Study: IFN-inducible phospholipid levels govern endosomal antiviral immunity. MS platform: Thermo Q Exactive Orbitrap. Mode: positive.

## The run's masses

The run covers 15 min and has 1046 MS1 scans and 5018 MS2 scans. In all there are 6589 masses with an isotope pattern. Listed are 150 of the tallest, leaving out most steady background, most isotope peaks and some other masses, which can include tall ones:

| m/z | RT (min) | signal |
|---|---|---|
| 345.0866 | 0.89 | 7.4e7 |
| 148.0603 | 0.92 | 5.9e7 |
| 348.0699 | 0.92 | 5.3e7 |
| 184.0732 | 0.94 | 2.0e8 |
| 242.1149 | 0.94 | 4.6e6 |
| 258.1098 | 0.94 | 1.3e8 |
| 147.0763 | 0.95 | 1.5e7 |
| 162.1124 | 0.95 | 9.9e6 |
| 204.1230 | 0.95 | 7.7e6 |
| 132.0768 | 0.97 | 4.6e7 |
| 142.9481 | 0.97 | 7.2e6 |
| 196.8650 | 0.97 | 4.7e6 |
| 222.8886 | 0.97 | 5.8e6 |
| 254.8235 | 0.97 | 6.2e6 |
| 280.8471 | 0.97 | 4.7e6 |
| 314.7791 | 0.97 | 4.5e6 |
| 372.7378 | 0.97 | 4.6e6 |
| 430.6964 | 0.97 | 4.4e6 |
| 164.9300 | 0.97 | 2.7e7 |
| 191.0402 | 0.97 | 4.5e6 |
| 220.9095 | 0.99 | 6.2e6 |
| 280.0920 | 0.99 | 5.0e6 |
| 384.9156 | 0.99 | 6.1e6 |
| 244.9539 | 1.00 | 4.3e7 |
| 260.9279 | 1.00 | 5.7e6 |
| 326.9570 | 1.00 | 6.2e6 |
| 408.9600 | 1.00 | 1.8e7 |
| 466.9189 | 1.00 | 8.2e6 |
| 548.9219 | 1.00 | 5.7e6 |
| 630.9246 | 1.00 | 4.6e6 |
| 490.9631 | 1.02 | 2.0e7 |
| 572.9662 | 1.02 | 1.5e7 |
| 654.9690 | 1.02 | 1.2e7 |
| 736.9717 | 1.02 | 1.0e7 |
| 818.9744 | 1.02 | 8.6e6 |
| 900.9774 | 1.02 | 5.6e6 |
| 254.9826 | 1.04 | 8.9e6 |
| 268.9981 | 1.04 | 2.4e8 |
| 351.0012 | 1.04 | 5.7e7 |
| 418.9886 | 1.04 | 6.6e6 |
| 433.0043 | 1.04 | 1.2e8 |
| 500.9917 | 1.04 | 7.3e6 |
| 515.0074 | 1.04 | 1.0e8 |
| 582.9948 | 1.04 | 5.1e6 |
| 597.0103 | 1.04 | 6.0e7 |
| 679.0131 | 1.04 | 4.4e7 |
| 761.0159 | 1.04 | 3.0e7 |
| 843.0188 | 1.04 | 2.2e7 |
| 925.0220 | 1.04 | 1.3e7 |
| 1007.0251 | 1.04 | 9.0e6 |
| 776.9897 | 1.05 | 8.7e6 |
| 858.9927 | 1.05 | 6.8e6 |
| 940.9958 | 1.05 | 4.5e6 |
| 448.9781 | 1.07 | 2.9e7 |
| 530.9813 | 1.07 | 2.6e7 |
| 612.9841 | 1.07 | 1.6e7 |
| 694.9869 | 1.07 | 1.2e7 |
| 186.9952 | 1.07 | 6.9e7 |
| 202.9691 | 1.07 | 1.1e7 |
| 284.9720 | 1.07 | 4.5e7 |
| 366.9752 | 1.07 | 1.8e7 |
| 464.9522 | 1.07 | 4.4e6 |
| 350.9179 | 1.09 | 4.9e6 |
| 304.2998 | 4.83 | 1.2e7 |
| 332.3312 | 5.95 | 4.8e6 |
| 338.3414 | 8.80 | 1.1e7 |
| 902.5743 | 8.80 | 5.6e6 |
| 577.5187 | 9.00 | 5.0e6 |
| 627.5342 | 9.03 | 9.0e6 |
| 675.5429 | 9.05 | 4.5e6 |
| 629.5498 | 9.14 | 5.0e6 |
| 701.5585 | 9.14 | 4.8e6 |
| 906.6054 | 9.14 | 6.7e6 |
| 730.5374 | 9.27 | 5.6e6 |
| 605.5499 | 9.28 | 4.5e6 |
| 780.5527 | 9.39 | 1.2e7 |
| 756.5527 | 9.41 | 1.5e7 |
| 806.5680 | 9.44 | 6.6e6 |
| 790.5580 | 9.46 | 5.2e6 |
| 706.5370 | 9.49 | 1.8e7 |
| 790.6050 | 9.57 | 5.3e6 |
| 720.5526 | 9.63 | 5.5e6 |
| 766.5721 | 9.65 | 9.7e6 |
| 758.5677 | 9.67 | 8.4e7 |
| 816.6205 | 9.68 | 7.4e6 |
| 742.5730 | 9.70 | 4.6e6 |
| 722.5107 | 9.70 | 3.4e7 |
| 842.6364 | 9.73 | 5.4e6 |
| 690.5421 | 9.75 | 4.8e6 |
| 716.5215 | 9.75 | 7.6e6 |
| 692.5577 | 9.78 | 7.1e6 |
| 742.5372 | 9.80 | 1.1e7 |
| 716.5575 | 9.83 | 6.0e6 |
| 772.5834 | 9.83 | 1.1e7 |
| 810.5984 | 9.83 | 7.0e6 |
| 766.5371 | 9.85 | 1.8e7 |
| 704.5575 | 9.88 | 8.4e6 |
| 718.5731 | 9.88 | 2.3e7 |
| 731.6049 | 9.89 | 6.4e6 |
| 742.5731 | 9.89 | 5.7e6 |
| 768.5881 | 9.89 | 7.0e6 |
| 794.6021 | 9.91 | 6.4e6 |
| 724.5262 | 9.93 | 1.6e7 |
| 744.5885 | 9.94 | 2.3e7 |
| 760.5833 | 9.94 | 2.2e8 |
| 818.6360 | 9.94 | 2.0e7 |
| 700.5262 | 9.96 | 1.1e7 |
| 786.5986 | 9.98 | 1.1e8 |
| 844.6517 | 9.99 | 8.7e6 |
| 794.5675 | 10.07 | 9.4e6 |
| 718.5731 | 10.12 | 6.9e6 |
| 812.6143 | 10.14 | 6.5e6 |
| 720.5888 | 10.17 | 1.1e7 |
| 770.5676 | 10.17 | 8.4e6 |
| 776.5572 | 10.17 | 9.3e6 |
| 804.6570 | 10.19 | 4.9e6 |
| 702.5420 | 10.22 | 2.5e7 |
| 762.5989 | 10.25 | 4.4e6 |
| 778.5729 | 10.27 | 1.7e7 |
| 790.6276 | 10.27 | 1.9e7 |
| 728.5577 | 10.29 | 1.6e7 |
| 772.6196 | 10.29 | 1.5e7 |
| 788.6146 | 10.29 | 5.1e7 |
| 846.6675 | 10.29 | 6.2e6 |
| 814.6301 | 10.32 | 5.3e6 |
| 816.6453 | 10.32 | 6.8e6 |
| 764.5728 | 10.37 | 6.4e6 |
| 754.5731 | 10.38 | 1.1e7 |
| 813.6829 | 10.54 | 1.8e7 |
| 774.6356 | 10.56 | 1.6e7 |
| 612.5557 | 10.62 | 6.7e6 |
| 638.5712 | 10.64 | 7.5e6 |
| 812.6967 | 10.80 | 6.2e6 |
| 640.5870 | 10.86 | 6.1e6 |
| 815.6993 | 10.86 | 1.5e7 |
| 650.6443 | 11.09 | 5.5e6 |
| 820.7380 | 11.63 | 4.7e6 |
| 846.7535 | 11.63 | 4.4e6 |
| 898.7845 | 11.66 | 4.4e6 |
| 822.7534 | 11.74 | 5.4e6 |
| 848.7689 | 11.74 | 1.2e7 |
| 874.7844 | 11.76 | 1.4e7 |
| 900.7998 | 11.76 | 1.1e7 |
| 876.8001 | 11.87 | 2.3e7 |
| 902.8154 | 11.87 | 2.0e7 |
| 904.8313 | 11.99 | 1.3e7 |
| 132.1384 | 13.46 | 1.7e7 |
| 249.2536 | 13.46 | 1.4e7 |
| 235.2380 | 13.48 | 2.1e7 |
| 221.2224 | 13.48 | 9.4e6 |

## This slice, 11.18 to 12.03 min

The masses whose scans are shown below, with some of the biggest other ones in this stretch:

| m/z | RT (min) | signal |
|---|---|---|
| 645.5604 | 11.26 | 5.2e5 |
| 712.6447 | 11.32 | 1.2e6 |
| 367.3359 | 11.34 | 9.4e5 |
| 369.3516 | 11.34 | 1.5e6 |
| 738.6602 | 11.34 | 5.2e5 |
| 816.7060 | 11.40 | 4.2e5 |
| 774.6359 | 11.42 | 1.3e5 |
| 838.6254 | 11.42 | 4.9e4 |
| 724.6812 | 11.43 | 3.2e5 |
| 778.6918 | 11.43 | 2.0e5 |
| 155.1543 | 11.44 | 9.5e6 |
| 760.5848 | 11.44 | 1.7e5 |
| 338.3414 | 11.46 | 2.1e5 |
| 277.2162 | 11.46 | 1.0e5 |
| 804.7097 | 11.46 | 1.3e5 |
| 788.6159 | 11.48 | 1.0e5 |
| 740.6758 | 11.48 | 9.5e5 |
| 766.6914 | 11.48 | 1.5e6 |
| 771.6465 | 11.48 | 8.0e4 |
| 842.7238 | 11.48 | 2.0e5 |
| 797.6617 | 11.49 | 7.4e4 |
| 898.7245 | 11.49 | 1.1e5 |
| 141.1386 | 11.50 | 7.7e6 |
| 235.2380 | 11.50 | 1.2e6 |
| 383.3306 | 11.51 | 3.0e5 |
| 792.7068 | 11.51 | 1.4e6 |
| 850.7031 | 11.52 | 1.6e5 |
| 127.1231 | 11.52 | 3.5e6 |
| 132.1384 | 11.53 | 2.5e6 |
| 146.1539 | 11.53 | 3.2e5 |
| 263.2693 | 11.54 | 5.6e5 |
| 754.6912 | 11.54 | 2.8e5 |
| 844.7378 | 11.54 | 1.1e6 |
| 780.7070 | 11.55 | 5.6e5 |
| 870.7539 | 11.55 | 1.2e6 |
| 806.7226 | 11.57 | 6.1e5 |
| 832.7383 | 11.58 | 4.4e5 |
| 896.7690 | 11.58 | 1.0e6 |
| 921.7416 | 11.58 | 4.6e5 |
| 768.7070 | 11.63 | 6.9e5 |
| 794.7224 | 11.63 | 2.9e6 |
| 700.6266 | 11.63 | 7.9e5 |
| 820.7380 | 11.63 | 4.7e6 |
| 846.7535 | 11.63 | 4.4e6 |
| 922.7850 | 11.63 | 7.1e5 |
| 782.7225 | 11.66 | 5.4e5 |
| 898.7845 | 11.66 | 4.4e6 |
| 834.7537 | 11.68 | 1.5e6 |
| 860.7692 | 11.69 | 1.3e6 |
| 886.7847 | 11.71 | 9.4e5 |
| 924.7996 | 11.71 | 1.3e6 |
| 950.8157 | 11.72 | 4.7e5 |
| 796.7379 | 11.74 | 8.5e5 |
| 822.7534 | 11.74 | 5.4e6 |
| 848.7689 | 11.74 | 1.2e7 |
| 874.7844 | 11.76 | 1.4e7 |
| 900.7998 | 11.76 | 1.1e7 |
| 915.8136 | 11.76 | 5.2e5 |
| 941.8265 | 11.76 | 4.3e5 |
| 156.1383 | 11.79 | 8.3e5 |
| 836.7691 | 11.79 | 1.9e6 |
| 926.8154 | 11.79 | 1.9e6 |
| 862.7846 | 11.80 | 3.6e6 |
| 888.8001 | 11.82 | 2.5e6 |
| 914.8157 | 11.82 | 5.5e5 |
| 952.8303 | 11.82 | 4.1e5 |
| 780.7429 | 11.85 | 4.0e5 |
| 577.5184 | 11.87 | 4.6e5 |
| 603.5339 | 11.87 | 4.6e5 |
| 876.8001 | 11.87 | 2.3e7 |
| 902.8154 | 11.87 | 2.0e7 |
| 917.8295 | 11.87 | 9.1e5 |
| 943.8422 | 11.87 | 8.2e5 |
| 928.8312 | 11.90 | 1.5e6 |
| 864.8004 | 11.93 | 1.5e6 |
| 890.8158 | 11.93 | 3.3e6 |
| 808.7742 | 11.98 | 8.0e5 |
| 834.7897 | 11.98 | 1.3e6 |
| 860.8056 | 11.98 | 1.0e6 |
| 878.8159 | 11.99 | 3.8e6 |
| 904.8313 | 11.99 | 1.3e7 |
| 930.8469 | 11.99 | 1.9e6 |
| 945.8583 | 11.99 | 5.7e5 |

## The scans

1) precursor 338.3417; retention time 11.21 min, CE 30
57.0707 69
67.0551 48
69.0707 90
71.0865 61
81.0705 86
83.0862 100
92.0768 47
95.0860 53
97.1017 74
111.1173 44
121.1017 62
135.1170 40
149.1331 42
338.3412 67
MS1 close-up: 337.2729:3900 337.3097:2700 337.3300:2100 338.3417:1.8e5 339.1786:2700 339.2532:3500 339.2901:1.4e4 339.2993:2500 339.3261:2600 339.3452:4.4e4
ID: Assigned product ions: 121.1017 C9H13+, 97.1017 C7H13+, 83.0862 C6H11+, 81.0705 C6H9+, 69.0707 C5H9+, 57.0707 C4H9+. [M+H]+ of FA 22:1 amide, C22H43NO. Estimated probability 0.91.

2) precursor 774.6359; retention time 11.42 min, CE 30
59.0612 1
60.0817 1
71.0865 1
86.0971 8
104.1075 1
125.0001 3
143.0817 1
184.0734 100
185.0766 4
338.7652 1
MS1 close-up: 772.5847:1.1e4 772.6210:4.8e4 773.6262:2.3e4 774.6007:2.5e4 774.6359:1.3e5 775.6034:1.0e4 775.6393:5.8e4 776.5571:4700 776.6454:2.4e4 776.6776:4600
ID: Assigned product ions: 184.0734 C5H15NO4P+, 86.0971 C5H12N+. Lipid: PC O-36:1 (C44H88NO7P, [M+H]+). Sum composition; the individual chains are not resolved.

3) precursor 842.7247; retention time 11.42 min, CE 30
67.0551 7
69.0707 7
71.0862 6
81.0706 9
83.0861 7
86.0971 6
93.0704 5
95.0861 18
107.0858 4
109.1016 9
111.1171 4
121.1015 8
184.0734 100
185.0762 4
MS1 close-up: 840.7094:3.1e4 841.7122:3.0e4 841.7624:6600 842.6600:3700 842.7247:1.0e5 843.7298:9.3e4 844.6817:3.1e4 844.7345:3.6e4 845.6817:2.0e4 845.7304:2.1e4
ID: Fragments with one fitting formula: 121.1015 C9H13+, 109.1016 C8H13+, 95.0861 C7H11+, 81.0706 C6H9+, 67.0551 C5H7+.

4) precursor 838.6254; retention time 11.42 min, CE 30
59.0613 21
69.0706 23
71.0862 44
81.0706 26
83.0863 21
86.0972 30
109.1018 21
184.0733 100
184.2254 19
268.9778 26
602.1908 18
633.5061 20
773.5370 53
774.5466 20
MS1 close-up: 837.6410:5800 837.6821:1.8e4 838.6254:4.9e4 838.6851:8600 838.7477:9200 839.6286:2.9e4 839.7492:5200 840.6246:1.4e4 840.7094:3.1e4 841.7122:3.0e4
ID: Fragments with one fitting formula: 109.1018 C8H13+, 86.0972 C5H12N+, 81.0706 C6H9+, 71.0862 C5H11+, 69.0706 C5H9+.

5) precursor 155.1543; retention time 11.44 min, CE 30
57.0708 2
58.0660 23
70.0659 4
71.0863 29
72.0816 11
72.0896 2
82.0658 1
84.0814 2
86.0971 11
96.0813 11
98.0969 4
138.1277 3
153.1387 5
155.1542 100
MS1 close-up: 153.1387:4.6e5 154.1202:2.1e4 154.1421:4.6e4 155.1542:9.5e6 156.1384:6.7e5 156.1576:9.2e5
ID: Composition C9H19N2+; not identified further. Estimated probability 0.98.

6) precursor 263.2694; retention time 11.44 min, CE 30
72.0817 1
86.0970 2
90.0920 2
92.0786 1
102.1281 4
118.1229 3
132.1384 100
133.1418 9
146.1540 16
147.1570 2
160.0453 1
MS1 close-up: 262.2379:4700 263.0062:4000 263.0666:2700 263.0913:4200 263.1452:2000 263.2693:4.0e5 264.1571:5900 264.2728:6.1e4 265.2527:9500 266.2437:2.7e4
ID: Composition C14H35N2O2+; not identified further. Estimated probability 0.91. Likely class: Organonitrogen compounds. This ion alone may not settle the call.

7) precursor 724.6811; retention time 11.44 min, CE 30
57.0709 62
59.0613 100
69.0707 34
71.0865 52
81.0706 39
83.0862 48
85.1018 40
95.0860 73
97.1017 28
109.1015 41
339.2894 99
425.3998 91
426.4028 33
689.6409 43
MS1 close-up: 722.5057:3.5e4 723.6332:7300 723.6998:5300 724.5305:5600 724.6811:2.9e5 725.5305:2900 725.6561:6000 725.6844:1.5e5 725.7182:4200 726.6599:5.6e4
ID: Assigned product ions: 425.3998 C27H53O3+, 339.2894 C21H39O3+, 95.0860 C7H11+, 83.0862 C6H11+, 71.0865 C5H11+, 57.0709 C4H9+. Composition C45H90NO5+; not identified further. Estimated probability 1.00.

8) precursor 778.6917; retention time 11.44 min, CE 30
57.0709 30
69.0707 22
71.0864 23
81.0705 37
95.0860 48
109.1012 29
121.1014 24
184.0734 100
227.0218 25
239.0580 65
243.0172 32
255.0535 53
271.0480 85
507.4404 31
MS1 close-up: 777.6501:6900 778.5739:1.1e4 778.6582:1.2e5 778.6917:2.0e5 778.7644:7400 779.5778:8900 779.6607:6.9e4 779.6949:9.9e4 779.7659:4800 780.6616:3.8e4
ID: Fragments with one fitting formula: 121.1014 C9H13+, 109.1012 C8H13+, 95.0860 C7H11+, 81.0705 C6H9+, 71.0864 C5H11+.

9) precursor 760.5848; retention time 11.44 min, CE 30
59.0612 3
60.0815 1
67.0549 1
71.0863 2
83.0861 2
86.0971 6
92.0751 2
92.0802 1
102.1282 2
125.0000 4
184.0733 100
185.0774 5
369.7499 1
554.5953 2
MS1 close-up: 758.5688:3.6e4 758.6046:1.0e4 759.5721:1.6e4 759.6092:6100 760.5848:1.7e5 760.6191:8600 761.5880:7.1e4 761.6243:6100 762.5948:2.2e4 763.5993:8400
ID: Assigned ions: 184.0733 C5H15NO4P+, 86.0971 C5H12N+. Fragments are those of a phosphatidylcholine. Mass fits PC 34:1, C42H82NO8P, as [M+H]+. Only the total of carbons and double bonds is known.

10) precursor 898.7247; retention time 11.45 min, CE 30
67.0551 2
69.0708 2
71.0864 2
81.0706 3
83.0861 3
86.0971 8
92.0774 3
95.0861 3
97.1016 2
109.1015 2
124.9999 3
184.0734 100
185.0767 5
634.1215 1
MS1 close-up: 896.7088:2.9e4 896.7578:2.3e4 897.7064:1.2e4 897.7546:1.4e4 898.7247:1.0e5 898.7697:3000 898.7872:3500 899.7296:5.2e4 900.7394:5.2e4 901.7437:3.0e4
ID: [M+H]+ of PC 44:2, C52H100NO8P (rule-based lipid annotation).

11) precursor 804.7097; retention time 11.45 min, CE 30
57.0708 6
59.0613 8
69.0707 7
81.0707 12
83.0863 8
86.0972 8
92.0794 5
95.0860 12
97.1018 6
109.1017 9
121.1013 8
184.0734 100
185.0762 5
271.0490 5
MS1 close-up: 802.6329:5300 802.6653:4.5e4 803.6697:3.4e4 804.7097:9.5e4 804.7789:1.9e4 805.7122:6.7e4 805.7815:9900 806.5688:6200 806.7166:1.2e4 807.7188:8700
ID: Fragments with one fitting formula: 121.1013 C9H13+, 109.1017 C8H13+, 95.0860 C7H11+, 81.0707 C6H9+, 59.0613 C2H7N2+.

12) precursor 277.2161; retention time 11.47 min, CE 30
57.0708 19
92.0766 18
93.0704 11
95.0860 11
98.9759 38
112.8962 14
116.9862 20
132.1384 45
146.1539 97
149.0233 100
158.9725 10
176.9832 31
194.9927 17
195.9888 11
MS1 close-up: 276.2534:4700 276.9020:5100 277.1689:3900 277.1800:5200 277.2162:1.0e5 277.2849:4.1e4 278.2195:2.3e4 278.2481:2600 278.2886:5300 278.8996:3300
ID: Composition C18H29O2+; not identified further. This ion alone may not settle the call. Some main peaks are unassigned, so the spectrum may be mixed.

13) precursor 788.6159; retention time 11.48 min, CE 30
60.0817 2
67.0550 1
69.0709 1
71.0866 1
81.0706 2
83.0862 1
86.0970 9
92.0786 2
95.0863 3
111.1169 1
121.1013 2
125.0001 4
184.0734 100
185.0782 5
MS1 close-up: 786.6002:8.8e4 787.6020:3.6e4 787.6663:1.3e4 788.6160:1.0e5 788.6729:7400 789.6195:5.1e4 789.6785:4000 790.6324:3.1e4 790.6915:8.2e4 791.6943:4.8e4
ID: [M+H]+ of PC 36:1, C44H86NO8P (rule-based lipid annotation). Sum composition; the individual chains are not resolved.

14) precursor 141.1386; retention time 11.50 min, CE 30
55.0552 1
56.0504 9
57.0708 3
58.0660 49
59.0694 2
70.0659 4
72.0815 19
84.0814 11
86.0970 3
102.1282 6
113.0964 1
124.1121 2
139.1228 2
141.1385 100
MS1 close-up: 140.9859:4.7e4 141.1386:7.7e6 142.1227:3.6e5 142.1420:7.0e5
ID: Fragments: 84.0814 C5H10N+, 72.0815 C4H10N+, 58.0660 C3H8N+. Likely formula C8H16N2 ([M+H]+, ion C8H17N2+). Estimated probability 0.72.

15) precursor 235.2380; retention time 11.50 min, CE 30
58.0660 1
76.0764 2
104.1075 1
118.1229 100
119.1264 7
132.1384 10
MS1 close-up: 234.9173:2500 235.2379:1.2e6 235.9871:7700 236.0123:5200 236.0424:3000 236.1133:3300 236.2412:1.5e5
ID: Ion formula probably C12H31N2O2+. The call may need more than this one scan. Estimated probability 0.67.

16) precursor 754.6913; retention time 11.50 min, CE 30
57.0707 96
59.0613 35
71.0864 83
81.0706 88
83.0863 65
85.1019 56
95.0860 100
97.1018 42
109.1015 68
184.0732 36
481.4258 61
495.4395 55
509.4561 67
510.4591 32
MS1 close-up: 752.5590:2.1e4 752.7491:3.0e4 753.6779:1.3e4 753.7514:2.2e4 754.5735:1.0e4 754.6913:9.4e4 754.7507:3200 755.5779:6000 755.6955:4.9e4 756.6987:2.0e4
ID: Fragments: 109.1015 C8H13+, 95.0860 C7H11+, 83.0863 C6H11+, 81.0706 C6H9+, 71.0864 C5H11+, 57.0707 C4H9+. Precursor ion composition C46H92NO6+; no structure assigned.

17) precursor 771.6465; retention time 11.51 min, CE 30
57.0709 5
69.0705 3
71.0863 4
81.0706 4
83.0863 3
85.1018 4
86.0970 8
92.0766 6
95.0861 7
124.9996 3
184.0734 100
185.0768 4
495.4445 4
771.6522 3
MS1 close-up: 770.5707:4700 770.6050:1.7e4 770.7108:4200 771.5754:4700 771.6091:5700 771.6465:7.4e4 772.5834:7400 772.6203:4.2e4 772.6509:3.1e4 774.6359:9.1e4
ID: Fragments with one fitting formula: 95.0861 C7H11+, 86.0970 C5H12N+.

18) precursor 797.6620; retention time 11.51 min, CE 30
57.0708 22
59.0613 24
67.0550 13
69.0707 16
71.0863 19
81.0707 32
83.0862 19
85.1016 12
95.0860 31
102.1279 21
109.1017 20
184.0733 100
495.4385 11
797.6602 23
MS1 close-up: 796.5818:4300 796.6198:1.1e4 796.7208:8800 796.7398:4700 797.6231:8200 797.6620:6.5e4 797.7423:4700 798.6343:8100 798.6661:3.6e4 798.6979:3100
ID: Fragments with one fitting formula: 102.1279 C6H16N+, 95.0860 C7H11+, 81.0707 C6H9+, 59.0613 C2H7N2+, 57.0708 C4H9+.

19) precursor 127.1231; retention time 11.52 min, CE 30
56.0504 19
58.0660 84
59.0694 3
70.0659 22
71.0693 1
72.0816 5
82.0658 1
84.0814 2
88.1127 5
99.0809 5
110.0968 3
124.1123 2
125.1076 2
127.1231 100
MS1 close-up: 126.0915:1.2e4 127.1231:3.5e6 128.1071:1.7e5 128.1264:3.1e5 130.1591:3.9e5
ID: Peaks explained: 88.1127 C5H14N+, 70.0659 C4H8N+, 58.0660 C3H8N+, 56.0504 C3H6N+. Composition C7H15N2+; not identified further. Estimated probability 0.97.

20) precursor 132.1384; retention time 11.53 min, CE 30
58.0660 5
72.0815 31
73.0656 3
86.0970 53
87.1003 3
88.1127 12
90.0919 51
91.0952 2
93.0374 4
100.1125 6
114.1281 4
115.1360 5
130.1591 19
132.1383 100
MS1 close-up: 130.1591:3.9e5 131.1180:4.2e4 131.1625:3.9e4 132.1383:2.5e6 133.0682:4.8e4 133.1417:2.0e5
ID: Composition C7H18NO+; not identified further. Estimated probability 0.99.

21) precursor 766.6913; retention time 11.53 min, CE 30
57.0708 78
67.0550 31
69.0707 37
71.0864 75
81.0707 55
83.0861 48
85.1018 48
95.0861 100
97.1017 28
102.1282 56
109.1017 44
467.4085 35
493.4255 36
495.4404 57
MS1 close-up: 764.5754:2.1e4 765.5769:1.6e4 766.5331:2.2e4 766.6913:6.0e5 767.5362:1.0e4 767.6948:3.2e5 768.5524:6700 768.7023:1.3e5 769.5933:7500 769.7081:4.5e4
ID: Composition C47H92NO6+; not identified further. Estimated probability 1.00. Likely class: Glycerolipids.

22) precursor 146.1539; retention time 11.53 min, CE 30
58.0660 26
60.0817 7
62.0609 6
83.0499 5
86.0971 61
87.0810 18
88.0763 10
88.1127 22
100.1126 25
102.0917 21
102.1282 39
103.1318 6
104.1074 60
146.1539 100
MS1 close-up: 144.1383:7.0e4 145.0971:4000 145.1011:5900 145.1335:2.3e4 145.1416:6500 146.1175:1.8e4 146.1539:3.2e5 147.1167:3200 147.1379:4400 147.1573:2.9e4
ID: Composition C8H20NO+; not identified further. Estimated probability 0.93.

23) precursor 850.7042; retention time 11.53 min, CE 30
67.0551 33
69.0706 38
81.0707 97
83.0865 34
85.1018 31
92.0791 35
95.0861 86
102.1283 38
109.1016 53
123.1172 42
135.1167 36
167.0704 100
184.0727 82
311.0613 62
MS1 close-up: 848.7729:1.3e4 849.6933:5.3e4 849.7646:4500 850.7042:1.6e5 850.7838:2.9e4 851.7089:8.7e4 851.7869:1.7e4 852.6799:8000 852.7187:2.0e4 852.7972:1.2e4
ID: Fragments with one fitting formula: 123.1172 C9H15+, 109.1016 C8H13+, 95.0861 C7H11+, 81.0707 C6H9+, 69.0706 C5H9+.

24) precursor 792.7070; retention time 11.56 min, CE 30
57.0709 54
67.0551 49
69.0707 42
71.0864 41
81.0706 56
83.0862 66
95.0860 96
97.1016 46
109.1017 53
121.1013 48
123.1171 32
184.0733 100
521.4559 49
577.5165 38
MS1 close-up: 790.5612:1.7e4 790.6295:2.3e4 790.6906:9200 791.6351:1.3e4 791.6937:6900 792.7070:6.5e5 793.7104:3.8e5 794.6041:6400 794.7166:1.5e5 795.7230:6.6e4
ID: Precursor ion composition C49H94NO6+; no structure assigned.

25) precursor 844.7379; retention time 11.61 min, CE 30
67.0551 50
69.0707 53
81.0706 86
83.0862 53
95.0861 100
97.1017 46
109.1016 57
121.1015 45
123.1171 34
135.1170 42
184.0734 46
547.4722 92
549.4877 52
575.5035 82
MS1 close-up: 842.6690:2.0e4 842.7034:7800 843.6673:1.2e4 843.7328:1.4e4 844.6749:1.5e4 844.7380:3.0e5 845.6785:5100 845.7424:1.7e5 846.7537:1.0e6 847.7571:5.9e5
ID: [M+NH4]+ of TG 50:4, C53H94O6 (rule-based lipid annotation). Only the total of carbons and double bonds is known.

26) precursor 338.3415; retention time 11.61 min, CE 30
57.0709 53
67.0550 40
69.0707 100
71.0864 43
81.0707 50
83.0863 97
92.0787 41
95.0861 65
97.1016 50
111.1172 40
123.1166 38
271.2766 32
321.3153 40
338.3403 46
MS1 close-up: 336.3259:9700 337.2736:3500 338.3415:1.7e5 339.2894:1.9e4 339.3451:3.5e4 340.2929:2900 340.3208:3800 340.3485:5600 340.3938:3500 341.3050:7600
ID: Composition C22H44NO+; not identified further. Possibly formed in the source. Estimated probability 1.00.

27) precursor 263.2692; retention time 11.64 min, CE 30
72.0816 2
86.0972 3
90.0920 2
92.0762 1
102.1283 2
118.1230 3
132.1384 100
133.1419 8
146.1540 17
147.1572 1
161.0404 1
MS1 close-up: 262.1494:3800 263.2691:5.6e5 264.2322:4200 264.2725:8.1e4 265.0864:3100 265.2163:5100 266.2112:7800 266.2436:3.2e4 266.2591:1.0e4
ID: Likely formula C7H17NO ([2M+H]+, ion C14H35N2O2+). This ion alone may not settle the call. Estimated probability 0.70.

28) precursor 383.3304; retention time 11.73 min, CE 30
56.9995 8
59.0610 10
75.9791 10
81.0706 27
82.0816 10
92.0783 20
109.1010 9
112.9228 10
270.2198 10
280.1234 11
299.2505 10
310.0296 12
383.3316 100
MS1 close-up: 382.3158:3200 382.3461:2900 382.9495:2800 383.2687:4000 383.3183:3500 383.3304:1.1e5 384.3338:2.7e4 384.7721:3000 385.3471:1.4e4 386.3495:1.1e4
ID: Composition C27H43O+; not identified further. This scan alone may not settle the call.

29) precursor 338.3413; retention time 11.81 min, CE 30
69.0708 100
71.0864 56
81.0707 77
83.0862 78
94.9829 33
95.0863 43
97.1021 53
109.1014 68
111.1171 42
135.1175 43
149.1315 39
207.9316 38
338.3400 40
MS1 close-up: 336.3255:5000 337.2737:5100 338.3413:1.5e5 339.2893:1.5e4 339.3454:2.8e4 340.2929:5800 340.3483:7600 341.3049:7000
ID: Composition C22H44NO+; not identified further. This scan alone may not settle the call. Estimated probability 0.97.

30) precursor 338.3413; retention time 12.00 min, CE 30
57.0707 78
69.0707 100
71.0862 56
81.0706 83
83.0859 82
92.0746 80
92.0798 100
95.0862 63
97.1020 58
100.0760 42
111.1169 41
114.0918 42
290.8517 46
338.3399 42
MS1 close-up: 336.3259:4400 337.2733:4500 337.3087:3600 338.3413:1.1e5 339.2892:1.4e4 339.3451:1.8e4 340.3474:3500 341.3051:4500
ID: Fragment formulas: 83.0859 C6H11+, 81.0706 C6H9+, 69.0707 C5H9+. Likely formula C22H43NO ([M+H]+, ion C22H44NO+). Estimated probability 0.91. Likely class: Fatty Acyls.

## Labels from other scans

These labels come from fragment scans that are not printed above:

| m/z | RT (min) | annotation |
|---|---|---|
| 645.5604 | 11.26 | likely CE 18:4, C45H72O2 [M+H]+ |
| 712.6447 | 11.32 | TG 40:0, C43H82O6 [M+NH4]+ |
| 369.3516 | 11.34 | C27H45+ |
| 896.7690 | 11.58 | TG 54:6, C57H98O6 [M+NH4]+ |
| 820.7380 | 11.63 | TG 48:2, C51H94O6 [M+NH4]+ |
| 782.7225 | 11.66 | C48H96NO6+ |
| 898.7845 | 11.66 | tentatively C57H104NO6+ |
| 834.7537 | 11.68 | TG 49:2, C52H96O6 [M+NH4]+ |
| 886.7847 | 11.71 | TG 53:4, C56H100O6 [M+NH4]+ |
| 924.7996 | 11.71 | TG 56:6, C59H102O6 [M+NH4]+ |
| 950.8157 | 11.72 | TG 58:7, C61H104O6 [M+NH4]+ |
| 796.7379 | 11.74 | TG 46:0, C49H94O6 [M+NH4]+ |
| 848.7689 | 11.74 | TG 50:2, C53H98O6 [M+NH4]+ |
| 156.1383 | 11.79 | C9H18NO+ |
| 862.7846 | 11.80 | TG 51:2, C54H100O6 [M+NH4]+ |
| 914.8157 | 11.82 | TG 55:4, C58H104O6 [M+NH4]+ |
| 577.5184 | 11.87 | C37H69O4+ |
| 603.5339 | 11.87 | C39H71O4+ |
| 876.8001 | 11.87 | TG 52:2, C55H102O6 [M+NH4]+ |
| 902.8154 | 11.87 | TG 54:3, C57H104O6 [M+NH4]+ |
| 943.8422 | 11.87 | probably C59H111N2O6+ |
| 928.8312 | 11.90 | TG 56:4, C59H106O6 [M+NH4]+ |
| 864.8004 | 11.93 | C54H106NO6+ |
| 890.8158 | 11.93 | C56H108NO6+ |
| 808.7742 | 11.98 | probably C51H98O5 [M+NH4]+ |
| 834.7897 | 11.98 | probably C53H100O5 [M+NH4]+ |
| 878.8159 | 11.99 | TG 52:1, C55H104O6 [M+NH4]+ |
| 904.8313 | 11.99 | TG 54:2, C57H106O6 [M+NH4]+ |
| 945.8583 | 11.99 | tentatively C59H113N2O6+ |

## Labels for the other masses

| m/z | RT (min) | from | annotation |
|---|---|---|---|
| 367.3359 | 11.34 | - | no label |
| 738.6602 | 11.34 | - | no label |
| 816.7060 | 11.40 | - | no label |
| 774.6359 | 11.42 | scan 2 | PC O-36:1, C44H88NO7P [M+H]+ |
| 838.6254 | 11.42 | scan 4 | no label |
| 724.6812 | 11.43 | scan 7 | C45H90NO5+ |
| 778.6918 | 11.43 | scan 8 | no label |
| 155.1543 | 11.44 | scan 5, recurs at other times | C9H19N2+ (perhaps background, or a peak's tail) |
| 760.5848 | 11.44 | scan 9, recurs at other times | PC 34:1, C42H82NO8P [M+H]+ (perhaps background, or a peak's tail) |
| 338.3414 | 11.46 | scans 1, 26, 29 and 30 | FA 22:1 amide, C22H43NO [M+H]+, usually a lab contaminant |
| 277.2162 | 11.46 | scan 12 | probably C18H29O2+ (the spectrum may be mixed) |
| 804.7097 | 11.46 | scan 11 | no label |
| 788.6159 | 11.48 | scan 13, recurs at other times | PC 36:1, C44H86NO8P [M+H]+ (perhaps background, or a peak's tail) |
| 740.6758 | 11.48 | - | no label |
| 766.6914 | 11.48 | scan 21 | C47H92NO6+ |
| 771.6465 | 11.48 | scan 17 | no label |
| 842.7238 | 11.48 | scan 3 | no label |
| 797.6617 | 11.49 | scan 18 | no label |
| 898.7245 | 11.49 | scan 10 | PC 44:2, C52H100NO8P [M+H]+ |
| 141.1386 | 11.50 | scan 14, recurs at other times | probably C8H16N2 [M+H]+ (perhaps background, or a peak's tail) |
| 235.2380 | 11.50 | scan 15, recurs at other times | tentatively C12H31N2O2+ (perhaps background, or a peak's tail) |
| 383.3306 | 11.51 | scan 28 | probably C27H43O+ |
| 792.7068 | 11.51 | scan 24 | C49H94NO6+ |
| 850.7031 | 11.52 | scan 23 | no label |
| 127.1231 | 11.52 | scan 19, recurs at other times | C7H15N2+ (perhaps background, or a peak's tail) |
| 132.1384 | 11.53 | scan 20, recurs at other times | C7H18NO+ (perhaps background, or a peak's tail) |
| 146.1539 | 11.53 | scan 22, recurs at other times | C8H20NO+ (perhaps background, or a peak's tail) |
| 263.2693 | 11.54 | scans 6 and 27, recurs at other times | probably C7H17NO [2M+H]+ (perhaps background, or a peak's tail) |
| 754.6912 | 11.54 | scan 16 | C46H92NO6+ |
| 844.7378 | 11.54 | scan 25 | TG 50:4, C53H94O6 [M+NH4]+ |
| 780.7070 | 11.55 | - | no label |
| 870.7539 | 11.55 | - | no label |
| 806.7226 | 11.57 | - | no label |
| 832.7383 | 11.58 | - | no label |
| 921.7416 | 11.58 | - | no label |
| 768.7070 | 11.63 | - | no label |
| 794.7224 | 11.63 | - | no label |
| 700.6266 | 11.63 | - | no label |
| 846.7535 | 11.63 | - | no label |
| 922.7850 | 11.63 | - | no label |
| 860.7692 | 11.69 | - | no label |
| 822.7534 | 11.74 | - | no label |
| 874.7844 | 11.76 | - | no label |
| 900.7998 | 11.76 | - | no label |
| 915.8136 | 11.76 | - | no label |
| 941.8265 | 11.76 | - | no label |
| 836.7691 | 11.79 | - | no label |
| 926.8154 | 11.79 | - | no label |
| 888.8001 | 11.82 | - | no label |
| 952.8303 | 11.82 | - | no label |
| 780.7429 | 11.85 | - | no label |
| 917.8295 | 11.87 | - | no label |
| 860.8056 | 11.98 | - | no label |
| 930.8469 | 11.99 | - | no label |